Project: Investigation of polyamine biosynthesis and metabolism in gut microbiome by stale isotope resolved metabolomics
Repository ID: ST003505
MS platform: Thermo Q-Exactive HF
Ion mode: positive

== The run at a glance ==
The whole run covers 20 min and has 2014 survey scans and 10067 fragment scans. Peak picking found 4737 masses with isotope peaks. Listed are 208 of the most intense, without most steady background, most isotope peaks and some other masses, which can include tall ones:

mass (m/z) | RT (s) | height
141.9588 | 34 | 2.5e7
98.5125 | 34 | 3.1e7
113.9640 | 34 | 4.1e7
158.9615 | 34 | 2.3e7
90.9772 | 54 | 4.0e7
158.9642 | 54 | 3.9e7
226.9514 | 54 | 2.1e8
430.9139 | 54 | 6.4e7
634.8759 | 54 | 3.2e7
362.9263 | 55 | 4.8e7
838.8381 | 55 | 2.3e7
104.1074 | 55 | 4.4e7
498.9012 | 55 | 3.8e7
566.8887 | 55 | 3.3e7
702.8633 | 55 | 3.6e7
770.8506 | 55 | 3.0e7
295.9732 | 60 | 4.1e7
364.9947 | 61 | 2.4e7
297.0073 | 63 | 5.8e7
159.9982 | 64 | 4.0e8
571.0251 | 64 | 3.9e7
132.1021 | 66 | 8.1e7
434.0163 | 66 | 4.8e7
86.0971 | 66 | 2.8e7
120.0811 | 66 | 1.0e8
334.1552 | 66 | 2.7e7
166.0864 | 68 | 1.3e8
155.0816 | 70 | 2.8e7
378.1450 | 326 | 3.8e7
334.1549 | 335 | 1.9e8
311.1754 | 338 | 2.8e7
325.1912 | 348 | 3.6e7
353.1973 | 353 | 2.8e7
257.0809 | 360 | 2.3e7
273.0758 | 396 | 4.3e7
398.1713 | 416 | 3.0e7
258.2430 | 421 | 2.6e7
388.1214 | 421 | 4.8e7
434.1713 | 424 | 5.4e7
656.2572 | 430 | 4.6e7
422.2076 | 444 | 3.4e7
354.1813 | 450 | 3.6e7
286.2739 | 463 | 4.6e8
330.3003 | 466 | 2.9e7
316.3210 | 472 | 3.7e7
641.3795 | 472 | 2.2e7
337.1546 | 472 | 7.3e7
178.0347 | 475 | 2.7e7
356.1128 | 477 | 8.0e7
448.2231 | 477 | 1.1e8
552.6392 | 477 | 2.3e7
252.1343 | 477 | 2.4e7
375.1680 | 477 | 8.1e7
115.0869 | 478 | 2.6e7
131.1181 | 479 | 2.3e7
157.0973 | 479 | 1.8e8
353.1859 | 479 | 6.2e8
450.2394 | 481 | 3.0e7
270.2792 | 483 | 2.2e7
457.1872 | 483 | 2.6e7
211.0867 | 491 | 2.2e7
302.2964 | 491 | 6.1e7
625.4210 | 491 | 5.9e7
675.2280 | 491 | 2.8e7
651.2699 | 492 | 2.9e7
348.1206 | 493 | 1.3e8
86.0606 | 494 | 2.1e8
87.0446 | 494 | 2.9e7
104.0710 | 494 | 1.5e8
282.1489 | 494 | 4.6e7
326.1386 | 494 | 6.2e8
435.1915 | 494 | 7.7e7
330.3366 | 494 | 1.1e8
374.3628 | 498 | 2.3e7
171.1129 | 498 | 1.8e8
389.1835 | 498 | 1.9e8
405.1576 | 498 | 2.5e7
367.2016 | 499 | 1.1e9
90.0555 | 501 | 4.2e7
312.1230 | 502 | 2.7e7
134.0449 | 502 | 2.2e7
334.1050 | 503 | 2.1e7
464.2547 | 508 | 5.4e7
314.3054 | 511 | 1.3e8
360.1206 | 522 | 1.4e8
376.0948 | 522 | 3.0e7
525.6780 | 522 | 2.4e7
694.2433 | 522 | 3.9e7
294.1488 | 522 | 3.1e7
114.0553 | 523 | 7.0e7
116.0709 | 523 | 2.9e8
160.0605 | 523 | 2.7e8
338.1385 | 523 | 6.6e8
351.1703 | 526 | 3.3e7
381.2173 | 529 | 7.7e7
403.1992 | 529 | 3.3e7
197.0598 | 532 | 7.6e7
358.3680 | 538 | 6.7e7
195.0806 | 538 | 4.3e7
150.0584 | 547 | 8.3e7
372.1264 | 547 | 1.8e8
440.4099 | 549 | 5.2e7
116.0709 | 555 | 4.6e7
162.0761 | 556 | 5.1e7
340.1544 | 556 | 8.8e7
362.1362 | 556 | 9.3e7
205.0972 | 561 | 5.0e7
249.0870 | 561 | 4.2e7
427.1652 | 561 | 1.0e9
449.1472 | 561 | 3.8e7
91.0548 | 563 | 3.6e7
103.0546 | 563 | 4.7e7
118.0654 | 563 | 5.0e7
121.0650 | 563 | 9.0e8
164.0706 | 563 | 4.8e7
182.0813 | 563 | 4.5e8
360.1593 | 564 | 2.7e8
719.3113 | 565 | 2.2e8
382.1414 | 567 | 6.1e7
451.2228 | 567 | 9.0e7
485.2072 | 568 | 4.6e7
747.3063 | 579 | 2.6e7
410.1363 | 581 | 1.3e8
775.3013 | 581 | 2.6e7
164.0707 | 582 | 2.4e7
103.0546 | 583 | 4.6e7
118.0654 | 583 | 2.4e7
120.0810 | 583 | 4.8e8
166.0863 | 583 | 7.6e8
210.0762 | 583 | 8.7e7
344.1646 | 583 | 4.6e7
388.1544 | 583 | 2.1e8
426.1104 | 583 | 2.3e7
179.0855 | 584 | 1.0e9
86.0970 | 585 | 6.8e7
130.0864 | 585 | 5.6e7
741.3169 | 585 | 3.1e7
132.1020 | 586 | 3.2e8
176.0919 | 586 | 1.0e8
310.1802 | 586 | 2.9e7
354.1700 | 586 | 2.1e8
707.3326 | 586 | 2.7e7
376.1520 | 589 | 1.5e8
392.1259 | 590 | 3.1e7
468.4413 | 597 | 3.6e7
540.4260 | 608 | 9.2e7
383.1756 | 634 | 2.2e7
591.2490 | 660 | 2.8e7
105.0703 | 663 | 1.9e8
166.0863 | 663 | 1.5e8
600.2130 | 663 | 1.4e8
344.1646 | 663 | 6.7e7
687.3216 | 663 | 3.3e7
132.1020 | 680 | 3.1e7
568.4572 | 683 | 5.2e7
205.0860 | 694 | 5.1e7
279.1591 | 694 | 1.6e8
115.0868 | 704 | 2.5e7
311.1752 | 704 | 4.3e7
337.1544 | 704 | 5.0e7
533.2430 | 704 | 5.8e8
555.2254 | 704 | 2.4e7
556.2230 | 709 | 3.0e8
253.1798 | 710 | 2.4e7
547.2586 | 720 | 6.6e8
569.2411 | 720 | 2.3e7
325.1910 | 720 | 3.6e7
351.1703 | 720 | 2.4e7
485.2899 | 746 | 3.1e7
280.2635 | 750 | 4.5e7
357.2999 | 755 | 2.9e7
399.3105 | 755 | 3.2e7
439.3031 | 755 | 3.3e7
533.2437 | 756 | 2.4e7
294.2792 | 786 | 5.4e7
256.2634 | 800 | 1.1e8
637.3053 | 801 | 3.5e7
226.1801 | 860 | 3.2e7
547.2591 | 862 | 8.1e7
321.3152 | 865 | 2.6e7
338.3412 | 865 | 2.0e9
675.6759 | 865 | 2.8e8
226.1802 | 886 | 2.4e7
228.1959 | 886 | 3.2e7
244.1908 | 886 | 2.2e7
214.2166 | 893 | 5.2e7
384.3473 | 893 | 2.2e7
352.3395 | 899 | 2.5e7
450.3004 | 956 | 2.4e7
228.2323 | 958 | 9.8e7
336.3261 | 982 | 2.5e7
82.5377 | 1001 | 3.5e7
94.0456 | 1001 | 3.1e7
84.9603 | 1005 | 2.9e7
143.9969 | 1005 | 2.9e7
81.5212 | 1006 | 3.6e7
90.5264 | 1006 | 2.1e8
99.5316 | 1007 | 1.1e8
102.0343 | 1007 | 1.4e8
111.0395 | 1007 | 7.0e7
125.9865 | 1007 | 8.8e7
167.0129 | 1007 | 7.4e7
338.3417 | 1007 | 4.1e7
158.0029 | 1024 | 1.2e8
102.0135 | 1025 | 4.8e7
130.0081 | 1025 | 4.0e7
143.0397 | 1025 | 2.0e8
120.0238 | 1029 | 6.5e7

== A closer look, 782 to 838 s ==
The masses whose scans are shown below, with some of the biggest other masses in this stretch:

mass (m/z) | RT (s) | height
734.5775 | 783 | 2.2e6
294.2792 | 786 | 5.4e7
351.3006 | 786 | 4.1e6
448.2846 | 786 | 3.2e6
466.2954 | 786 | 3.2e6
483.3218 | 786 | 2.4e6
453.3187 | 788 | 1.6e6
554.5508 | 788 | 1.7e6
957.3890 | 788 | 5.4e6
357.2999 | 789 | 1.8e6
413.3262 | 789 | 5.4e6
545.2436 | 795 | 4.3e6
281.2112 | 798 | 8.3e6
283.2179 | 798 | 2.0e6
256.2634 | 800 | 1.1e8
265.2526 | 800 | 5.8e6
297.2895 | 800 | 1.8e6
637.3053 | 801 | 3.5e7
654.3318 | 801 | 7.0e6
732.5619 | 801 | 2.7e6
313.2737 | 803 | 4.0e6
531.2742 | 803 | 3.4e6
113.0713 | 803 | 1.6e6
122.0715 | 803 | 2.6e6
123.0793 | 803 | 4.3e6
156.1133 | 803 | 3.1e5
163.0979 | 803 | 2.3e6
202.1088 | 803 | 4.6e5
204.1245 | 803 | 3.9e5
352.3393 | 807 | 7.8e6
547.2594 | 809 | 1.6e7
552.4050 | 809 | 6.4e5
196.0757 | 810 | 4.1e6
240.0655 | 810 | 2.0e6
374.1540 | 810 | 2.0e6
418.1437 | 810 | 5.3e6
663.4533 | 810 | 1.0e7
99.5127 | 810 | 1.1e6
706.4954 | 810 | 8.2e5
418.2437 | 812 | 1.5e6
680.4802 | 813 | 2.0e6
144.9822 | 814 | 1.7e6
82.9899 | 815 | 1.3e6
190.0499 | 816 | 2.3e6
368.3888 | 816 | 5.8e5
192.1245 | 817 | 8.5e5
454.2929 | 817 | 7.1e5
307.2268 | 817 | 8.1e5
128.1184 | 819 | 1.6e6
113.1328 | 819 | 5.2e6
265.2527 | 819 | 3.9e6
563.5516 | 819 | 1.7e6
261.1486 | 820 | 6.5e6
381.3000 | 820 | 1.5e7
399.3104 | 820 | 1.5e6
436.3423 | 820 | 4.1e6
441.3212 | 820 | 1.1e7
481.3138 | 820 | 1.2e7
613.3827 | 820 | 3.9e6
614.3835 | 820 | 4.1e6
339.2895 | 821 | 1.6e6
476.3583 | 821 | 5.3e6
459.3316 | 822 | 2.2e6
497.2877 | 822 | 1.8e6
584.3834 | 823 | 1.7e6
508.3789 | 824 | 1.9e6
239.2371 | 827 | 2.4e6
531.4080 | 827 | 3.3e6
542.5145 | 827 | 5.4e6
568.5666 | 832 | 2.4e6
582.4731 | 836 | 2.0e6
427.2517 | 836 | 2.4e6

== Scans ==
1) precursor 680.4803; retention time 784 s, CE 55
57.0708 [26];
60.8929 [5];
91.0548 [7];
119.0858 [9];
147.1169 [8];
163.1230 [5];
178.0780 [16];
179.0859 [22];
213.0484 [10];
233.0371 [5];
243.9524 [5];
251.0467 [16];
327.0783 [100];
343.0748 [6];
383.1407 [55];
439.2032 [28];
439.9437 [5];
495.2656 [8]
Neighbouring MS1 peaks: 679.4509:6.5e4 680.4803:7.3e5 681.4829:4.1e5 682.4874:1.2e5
C42H67NO4P+; most likely C42H63O4P as [M+NH4]+. No structure assigned.

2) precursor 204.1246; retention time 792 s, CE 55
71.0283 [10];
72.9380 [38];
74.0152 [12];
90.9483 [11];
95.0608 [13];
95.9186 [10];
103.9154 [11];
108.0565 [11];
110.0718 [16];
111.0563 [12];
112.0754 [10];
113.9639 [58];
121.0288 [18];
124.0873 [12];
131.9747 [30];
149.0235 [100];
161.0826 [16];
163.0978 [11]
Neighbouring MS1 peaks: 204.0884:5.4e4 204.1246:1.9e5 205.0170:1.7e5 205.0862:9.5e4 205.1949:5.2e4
Ion formula C10H14N5+; adduct and structure open. This ion alone may not settle the call. Much of the strong signal is not assigned to this ion.

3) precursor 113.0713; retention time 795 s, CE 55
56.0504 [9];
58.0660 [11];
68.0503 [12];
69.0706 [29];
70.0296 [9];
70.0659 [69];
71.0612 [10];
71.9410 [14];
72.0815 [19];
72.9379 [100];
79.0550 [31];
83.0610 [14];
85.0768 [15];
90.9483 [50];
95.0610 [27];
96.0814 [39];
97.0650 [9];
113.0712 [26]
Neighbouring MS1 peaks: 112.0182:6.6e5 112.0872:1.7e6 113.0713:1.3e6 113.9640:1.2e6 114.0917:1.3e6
Best ion formula, uncertain: C5H9N2O+.

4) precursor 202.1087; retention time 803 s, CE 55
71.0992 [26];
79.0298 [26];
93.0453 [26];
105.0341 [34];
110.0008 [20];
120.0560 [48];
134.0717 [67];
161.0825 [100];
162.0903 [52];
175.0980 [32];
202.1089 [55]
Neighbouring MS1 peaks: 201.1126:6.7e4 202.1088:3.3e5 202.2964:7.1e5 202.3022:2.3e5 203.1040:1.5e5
Ion formula C10H12N5+; adduct and structure open. Estimated probability 0.99.
Peak formulas, by exact mass:
  79.0298 = C4H3N2+
  93.0453 = C5H5N2+
  120.0560 = C6H6N3+
  134.0717 = C7H8N3+
  161.0825 = C8H9N4+
  162.0903 = C8H10N4+•
  175.0980 = C9H11N4+
  202.1089 = precursor

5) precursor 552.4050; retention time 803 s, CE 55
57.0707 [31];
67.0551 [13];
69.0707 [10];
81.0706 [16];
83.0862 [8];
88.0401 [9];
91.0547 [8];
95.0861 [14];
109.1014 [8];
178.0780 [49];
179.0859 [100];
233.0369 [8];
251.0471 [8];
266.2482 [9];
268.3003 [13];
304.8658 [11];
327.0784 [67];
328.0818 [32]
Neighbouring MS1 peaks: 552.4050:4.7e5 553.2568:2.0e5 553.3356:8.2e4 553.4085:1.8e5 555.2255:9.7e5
Best ion formula, uncertain: C35H54NO4+. Estimated probability 0.61.
Peak formulas, by exact mass:
  57.0707 = C4H9+
  67.0551 = C5H7+
  69.0707 = C5H9+
  81.0706 = C6H9+
  83.0862 = C6H11+
  88.0401 = C3H6NO2+
  91.0547 = C7H7+
  95.0861 = C7H11+
  109.1014 = C8H13+
  178.0780 = C14H10+•
  179.0859 = C14H11+
  266.2482 = C17H32NO+
  268.3003 = C18H38N+

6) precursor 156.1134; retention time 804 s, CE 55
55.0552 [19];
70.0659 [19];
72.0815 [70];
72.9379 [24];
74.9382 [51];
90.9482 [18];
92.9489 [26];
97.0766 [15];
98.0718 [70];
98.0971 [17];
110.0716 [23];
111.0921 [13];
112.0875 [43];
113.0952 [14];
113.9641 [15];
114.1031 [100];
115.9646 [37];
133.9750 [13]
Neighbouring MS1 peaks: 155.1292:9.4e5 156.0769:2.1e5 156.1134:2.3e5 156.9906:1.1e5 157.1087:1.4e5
Best ion formula, uncertain: C7H14N3O+. Estimated probability 0.81. The spectrum may be mixed.
Peak formulas, by exact mass:
  55.0552 = C4H7+
  70.0659 = C4H8N+
  72.0815 = C4H10N+
  97.0766 = C5H9N2+
  98.0718 = C4H8N3+
  98.0971 = C6H12N+
  110.0716 = C5H8N3+
  111.0921 = C6H11N2+
  112.0875 = C5H10N3+
  114.1031 = C5H12N3+

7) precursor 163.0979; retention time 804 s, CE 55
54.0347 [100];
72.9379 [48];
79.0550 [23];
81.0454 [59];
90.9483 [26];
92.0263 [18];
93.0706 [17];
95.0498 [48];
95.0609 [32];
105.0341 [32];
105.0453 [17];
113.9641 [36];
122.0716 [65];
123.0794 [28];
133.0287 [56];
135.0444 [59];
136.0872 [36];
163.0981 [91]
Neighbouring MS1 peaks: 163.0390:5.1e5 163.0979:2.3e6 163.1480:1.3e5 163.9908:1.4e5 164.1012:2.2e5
Ion formula C8H11N4+; adduct and structure open. Estimated probability 0.99.
Peak formulas, by exact mass:
  54.0347 = C3H4N+
  79.0550 = C6H7+
  81.0454 = C4H5N2+
  95.0609 = C5H7N2+
  105.0453 = C6H5N2+
  122.0716 = C6H8N3+
  123.0794 = C6H9N3+•
  136.0872 = C7H10N3+
  163.0981 = precursor

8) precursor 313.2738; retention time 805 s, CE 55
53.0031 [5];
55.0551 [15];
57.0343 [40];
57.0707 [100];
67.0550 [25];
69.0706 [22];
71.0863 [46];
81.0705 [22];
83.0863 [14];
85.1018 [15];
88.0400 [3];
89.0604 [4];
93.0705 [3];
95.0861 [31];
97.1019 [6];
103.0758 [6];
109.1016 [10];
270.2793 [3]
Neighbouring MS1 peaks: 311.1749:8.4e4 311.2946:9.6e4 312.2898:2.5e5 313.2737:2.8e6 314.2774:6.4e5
Ion formula C19H37O3+; adduct and structure open. Estimated probability 1.00.
Peak formulas, by exact mass:
  53.0031 = C3HO+
  55.0551 = C4H7+
  57.0343 = C3H5O+
  57.0707 = C4H9+
  67.0550 = C5H7+
  69.0706 = C5H9+
  71.0863 = C5H11+
  81.0705 = C6H9+
  83.0863 = C6H11+
  85.1018 = C6H13+
  95.0861 = C7H11+
  97.1019 = C7H13+
  103.0758 = C5H11O2+
  109.1016 = C8H13+

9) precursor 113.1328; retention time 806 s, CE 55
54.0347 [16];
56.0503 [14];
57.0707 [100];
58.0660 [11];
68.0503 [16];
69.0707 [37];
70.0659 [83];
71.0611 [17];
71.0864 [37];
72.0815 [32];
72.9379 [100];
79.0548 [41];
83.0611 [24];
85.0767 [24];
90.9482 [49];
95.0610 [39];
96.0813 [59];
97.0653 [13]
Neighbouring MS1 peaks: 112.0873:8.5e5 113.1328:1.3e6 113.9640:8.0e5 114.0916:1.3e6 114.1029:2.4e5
The ion at 57.0707 would be the monomer if this is a proton-bound dimer. Losses from the precursor: C3H6 to 71.0864, C4H8 to 57.0707. Low-mass fragments fit 71.0864 C5H11+, 69.0707 C5H9+. No confident formula. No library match.

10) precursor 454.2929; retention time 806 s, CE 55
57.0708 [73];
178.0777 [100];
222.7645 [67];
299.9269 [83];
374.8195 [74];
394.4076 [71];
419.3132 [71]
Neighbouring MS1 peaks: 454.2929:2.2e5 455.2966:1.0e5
Best ion formula, uncertain: C21H45NO7P+. This scan alone may not settle the call. Much of the strong signal is not assigned to this ion.

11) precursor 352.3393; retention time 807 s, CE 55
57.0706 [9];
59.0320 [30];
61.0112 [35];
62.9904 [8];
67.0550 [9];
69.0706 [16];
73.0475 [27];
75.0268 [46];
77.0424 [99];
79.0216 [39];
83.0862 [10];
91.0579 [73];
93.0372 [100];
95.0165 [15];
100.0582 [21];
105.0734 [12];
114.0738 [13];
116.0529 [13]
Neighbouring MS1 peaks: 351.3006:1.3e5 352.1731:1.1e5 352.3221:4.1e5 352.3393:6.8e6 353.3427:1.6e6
Low-mass fragments fit 83.0862 C6H11+, 69.0706 C5H9+, 67.0550 C5H7+, 57.0706 C4H9+. No confident formula. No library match.

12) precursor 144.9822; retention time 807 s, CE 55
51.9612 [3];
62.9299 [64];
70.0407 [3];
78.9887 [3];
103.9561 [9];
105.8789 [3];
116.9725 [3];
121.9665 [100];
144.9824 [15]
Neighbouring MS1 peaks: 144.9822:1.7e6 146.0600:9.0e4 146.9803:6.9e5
Reads as inorganic or metal-containing ion. Estimated probability 0.80.

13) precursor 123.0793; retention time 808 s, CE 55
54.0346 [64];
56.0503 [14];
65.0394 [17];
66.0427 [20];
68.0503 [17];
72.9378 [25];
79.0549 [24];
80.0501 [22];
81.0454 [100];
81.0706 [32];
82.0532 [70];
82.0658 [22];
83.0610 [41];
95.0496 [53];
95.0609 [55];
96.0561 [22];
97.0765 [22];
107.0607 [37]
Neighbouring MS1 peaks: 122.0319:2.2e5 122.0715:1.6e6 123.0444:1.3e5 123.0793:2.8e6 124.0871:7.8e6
Low-mass fragments fit 107.0607 C6H7N2+, 96.0561 C4H6N3+, 95.0609 C5H7N2+, 95.0496 C6H7O+, 83.0610 C4H7N2+, 82.0658 C5H8N+, 81.0706 C6H9+, 81.0454 C4H5N2+, 80.0501 C5H6N+, 79.0549 C6H7+, 68.0503 C4H6N+, 65.0394 C5H5+, 56.0503 C3H6N+, 54.0346 C3H4N+. No confident formula. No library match.

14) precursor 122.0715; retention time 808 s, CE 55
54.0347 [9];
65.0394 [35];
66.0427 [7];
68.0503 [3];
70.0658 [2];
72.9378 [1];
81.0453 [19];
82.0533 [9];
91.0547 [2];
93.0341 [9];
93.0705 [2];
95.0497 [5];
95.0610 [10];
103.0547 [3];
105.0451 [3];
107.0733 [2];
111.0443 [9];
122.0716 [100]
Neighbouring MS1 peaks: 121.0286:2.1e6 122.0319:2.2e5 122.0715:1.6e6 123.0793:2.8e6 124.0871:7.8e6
Best ion formula, uncertain: C6H8N3+. Estimated probability 0.66.
Peak formulas, by exact mass:
  54.0347 = C3H4N+
  65.0394 = C5H5+
  68.0503 = C4H6N+
  81.0453 = C4H5N2+
  95.0610 = C5H7N2+
  105.0451 = C6H5N2+
  122.0716 = precursor

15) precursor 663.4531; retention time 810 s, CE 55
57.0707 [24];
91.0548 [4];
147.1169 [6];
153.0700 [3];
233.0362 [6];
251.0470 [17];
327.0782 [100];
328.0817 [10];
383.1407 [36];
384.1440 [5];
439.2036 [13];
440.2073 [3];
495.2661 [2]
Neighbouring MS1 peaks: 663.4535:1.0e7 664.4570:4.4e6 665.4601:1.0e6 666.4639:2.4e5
C42H64O4P+; most likely C42H63O4P as [M+H]+. No structure assigned.

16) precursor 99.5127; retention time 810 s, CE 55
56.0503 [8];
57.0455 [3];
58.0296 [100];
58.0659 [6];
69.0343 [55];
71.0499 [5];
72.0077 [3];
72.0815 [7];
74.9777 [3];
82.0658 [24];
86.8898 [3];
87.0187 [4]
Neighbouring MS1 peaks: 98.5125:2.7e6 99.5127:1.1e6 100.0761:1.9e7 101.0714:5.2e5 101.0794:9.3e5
No confident formula. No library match. The spectrum may be mixed.

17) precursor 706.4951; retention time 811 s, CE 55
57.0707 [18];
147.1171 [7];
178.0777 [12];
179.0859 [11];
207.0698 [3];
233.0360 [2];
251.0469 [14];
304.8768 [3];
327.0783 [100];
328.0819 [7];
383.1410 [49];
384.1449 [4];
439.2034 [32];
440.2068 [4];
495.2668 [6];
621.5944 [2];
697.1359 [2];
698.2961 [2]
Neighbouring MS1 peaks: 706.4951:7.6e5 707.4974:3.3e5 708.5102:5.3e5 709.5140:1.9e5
Low-mass fragments fit 147.1171 C11H15+, 57.0707 C4H9+. No confident formula. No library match.

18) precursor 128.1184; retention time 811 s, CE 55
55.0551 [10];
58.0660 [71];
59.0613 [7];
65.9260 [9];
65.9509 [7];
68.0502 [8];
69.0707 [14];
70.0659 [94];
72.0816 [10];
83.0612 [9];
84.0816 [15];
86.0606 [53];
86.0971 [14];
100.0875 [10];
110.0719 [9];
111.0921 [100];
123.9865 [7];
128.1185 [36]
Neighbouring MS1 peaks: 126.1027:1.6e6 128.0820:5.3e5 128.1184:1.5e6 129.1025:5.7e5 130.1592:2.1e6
Ion formula C6H14N3+; adduct and structure open. Estimated probability 1.00.
Peak formulas, by exact mass:
  55.0551 = C4H7+
  58.0660 = C3H8N+
  59.0613 = C2H7N2+
  68.0502 = C4H6N+
  69.0707 = C5H9+
  70.0659 = C4H8N+
  72.0816 = C4H10N+
  83.0612 = C4H7N2+
  84.0816 = C5H10N+
  86.0971 = C5H12N+
  100.0875 = C4H10N3+
  111.0921 = C6H11N2+
  128.1185 = precursor
Candidates for C6H13N3 [M+H]+, with the chance of each:
  3-(3-aminopropylamino)propanenitrile, N#CCCNCCCN (5%)
  (2-methyl-1,4,5,6-tetrahydropyrimidin-6-yl)methanamine, CC1=NCCC(CN)N1 (5%)
  not listed (90%)

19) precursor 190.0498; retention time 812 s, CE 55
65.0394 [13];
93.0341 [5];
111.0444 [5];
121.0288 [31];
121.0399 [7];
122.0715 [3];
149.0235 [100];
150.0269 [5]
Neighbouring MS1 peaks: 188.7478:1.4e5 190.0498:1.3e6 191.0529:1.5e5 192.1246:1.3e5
Ion formula C10H8NO3+; adduct and structure open. Estimated probability 0.99.
Peak formulas, by exact mass:
  65.0394 = C5H5+
  93.0341 = C6H5O+
  121.0288 = C7H5O2+
  149.0235 = C8H5O3+

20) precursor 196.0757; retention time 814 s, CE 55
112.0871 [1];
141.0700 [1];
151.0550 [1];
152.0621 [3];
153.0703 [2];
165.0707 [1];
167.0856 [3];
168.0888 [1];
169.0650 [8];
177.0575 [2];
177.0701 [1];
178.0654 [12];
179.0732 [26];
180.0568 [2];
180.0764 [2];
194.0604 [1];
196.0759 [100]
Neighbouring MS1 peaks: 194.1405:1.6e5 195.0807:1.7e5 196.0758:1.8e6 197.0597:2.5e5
C13H10NO+; most likely C13H9NO as [M+H]+. No structure assigned. Estimated probability 0.99.
Peak formulas, by exact mass:
  152.0621 = C12H8+•
  153.0703 = C12H9+
  169.0650 = C12H9O+
  178.0654 = C13H8N+
  179.0732 = C13H9N+•
  196.0759 = precursor
Candidates for C13H9NO [M+H]+, with the chance of each:
  N-fluoren-9-ylidenehydroxylamine, ON=C1c2ccccc2-c2ccccc21 (49%)
  5-oxidophenanthridin-5-ium, [O-][n+]1cc2ccccc2c2ccccc21 (3%)
  not listed (48%)

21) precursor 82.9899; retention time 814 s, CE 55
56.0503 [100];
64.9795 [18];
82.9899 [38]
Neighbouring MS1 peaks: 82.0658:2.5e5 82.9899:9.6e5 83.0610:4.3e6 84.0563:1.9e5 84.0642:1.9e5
No confident formula. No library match. The spectrum may be mixed.

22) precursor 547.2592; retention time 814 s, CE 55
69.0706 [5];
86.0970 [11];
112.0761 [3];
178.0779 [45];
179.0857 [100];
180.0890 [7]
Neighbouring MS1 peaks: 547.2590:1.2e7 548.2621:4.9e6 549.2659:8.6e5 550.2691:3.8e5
Best ion formula, uncertain: C35H35N2O4+. Estimated probability 0.87.
Peak formulas, by exact mass:
  69.0706 = C5H9+
  86.0970 = C5H12N+
  178.0779 = C14H10+•
  179.0857 = C14H11+

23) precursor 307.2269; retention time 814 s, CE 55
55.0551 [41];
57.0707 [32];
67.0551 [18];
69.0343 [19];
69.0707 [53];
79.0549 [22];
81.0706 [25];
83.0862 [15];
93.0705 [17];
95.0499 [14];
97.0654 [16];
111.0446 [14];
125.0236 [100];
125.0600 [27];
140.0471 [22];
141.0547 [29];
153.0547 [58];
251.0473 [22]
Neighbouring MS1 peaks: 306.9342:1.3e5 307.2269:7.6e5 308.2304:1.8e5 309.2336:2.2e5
Ion formula C19H31O3+; adduct and structure open. Estimated probability 0.99.
Peak formulas, by exact mass:
  55.0551 = C4H7+
  57.0707 = C4H9+
  67.0551 = C5H7+
  69.0343 = C4H5O+
  69.0707 = C5H9+
  79.0549 = C6H7+
  81.0706 = C6H9+
  83.0862 = C6H11+
  93.0705 = C7H9+
  95.0499 = C6H7O+
  97.0654 = C6H9O+
  111.0446 = C6H7O2+
  125.0236 = C6H5O3+
  125.0600 = C7H9O2+
  140.0471 = C7H8O3+•
  141.0547 = C7H9O3+
  153.0547 = C8H9O3+

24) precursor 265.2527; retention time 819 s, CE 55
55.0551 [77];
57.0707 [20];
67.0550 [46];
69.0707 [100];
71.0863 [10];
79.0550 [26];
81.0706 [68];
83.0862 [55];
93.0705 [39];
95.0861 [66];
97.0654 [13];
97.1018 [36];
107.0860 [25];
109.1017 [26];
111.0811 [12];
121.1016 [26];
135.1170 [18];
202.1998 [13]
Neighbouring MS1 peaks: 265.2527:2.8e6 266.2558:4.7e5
Ion formula C18H33O+; adduct and structure open. Estimated probability 1.00. Class: Fatty Acyls.
Peak formulas, by exact mass:
  55.0551 = C4H7+
  57.0707 = C4H9+
  67.0550 = C5H7+
  69.0707 = C5H9+
  71.0863 = C5H11+
  79.0550 = C6H7+
  81.0706 = C6H9+
  83.0862 = C6H11+
  93.0705 = C7H9+
  95.0861 = C7H11+
  97.0654 = C6H9O+
  97.1018 = C7H13+
  107.0860 = C8H11+
  109.1017 = C8H13+
  111.0811 = C7H11O+
  121.1016 = C9H13+
  135.1170 = C10H15+

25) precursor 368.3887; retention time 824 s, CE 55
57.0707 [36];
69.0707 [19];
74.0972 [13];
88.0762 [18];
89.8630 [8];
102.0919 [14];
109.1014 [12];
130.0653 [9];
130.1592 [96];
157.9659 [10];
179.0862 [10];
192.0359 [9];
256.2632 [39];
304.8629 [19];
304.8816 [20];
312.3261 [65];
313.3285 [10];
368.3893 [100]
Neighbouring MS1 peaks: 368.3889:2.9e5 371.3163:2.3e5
C24H50NO+; most likely C24H49NO as [M+H]+. No structure assigned. Estimated probability 0.92. Class: Fatty Acyls.
Peak formulas, by exact mass:
  57.0707 = C4H9+
  69.0707 = C5H9+
  74.0972 = C4H12N+
  88.0762 = C4H10NO+
  102.0919 = C5H12NO+
  109.1014 = C8H13+
  130.1592 = C8H20N+
  368.3893 = precursor
Candidates for C24H49NO [M+H]+, with the chance of each:
  N,N-dibutylhexadecanamide, CCCCCCCCCCCCCCCC(=O)N(CCCC)CCCC (50%)
  not listed (50%)

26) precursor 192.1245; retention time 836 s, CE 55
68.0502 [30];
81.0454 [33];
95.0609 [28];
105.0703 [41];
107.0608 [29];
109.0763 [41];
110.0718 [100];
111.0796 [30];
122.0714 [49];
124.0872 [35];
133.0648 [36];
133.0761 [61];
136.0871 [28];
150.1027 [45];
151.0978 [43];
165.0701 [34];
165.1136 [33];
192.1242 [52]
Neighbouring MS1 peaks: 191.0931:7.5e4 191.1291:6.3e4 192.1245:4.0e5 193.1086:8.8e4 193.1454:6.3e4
Ion formula C9H14N5+; adduct and structure open. Estimated probability 0.99.
Peak formulas, by exact mass:
  68.0502 = C4H6N+
  81.0454 = C4H5N2+
  95.0609 = C5H7N2+
  107.0608 = C6H7N2+
  109.0763 = C6H9N2+
  110.0718 = C5H8N3+
  122.0714 = C6H8N3+
  124.0872 = C6H10N3+
  133.0648 = C7H7N3+•
  133.0761 = C8H9N2+
  136.0871 = C7H10N3+
  150.1027 = C8H12N3+
  151.0978 = C7H11N4+
  165.1136 = C8H13N4+
  192.1242 = precursor

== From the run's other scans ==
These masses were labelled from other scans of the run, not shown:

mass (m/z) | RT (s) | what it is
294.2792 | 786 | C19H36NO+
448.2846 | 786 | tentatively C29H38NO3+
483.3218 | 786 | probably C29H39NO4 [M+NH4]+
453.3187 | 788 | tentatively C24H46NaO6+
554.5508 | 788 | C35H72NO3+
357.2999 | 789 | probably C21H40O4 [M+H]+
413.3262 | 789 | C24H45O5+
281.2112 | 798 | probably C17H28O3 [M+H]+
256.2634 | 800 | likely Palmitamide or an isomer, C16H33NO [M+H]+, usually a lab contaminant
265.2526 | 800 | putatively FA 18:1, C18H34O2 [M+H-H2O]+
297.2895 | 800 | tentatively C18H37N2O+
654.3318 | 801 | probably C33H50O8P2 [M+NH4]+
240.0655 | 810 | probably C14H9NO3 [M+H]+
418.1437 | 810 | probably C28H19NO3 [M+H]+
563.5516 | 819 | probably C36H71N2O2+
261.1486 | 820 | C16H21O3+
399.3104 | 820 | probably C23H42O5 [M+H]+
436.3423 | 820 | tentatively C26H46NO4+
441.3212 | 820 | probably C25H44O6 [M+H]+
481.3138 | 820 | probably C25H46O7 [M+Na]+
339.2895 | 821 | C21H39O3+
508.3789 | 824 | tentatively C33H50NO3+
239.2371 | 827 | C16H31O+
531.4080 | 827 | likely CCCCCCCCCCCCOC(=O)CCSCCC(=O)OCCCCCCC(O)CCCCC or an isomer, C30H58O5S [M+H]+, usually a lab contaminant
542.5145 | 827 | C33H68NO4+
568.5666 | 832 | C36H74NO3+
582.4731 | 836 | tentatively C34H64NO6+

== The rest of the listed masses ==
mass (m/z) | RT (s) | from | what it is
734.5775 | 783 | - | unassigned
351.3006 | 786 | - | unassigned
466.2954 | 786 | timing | probably [M+H]+ of the molecule that gives 483.3218 (C29H39NO4)
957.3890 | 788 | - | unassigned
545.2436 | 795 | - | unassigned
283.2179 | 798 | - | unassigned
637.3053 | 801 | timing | probably [M+H]+ of the molecule that gives 654.3318 (C33H50O8P2)
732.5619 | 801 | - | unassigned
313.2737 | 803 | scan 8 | C19H37O3+
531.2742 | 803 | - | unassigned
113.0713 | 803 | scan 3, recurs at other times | tentatively C5H9N2O+ (perhaps background, or a peak's tail)
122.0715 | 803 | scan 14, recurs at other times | tentatively C6H8N3+ (perhaps background, or a peak's tail)
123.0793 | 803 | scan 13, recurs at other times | unassigned (perhaps background, or a peak's tail)
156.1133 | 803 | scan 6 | tentatively C7H14N3O+ (the spectrum may be mixed)
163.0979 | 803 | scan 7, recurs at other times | C8H11N4+ (perhaps background, or a peak's tail)
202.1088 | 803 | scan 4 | C10H12N5+
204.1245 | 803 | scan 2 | probably C10H14N5+ (the spectrum may be mixed)
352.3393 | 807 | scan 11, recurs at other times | unassigned (perhaps background, or a peak's tail)
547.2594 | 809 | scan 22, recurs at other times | tentatively C35H35N2O4+ (perhaps background, or a peak's tail)
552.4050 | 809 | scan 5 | tentatively C35H54NO4+
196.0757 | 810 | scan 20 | probably C13H9NO [M+H]+
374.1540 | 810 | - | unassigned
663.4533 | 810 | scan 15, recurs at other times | probably C42H63O4P [M+H]+ (perhaps background, or a peak's tail)
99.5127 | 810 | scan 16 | unassigned
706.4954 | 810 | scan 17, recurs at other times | unassigned (perhaps background, or a peak's tail)
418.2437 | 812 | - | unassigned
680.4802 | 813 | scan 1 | probably C42H63O4P [M+NH4]+
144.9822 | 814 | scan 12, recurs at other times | probably an inorganic or metal-containing ion (perhaps background, or a peak's tail)
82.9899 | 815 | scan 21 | unassigned
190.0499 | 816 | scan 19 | C10H8NO3+
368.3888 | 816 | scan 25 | probably C24H49NO [M+H]+
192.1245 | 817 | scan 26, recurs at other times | C9H14N5+ (perhaps background, or a peak's tail)
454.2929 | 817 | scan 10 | tentatively C21H45NO7P+ (the spectrum may be mixed)
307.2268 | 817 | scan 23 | C19H31O3+
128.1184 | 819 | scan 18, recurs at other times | C6H14N3+ (perhaps background, or a peak's tail)
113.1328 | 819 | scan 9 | unassigned
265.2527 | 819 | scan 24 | C18H33O+
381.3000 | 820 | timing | probably [M+H-H2O]+ of the molecule that gives 399.3104 (C23H42O5)
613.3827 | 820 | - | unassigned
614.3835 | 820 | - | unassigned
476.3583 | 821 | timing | probably [M+NH4]+ of the molecule that gives 481.3138 (C25H46O7)
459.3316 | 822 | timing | probably [M+H]+ of the molecule that gives 481.3138 (C25H46O7)
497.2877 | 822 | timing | probably [M+K]+ of the molecule that gives 481.3138 (C25H46O7)
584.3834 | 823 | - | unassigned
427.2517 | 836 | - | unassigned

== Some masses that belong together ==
- At 786 s, 2 masses probably come from one molecule, C29H39NO4: 483.3218 [M+NH4]+ and 466.2954 [M+H]+.
- At 801 s, 2 masses probably come from one molecule, C33H50O8P2: 654.3318 [M+NH4]+ and 637.3053 [M+H]+.
- At 820 s, 4 masses probably come from one molecule, C25H46O7: 481.3138 [M+Na]+, 459.3316 [M+H]+, 476.3583 [M+NH4]+ and 497.2877 [M+K]+.
- At 820 s, 2 masses probably come from one molecule, C23H42O5: 399.3104 [M+H]+ and 381.3000 [M+H-H2O]+.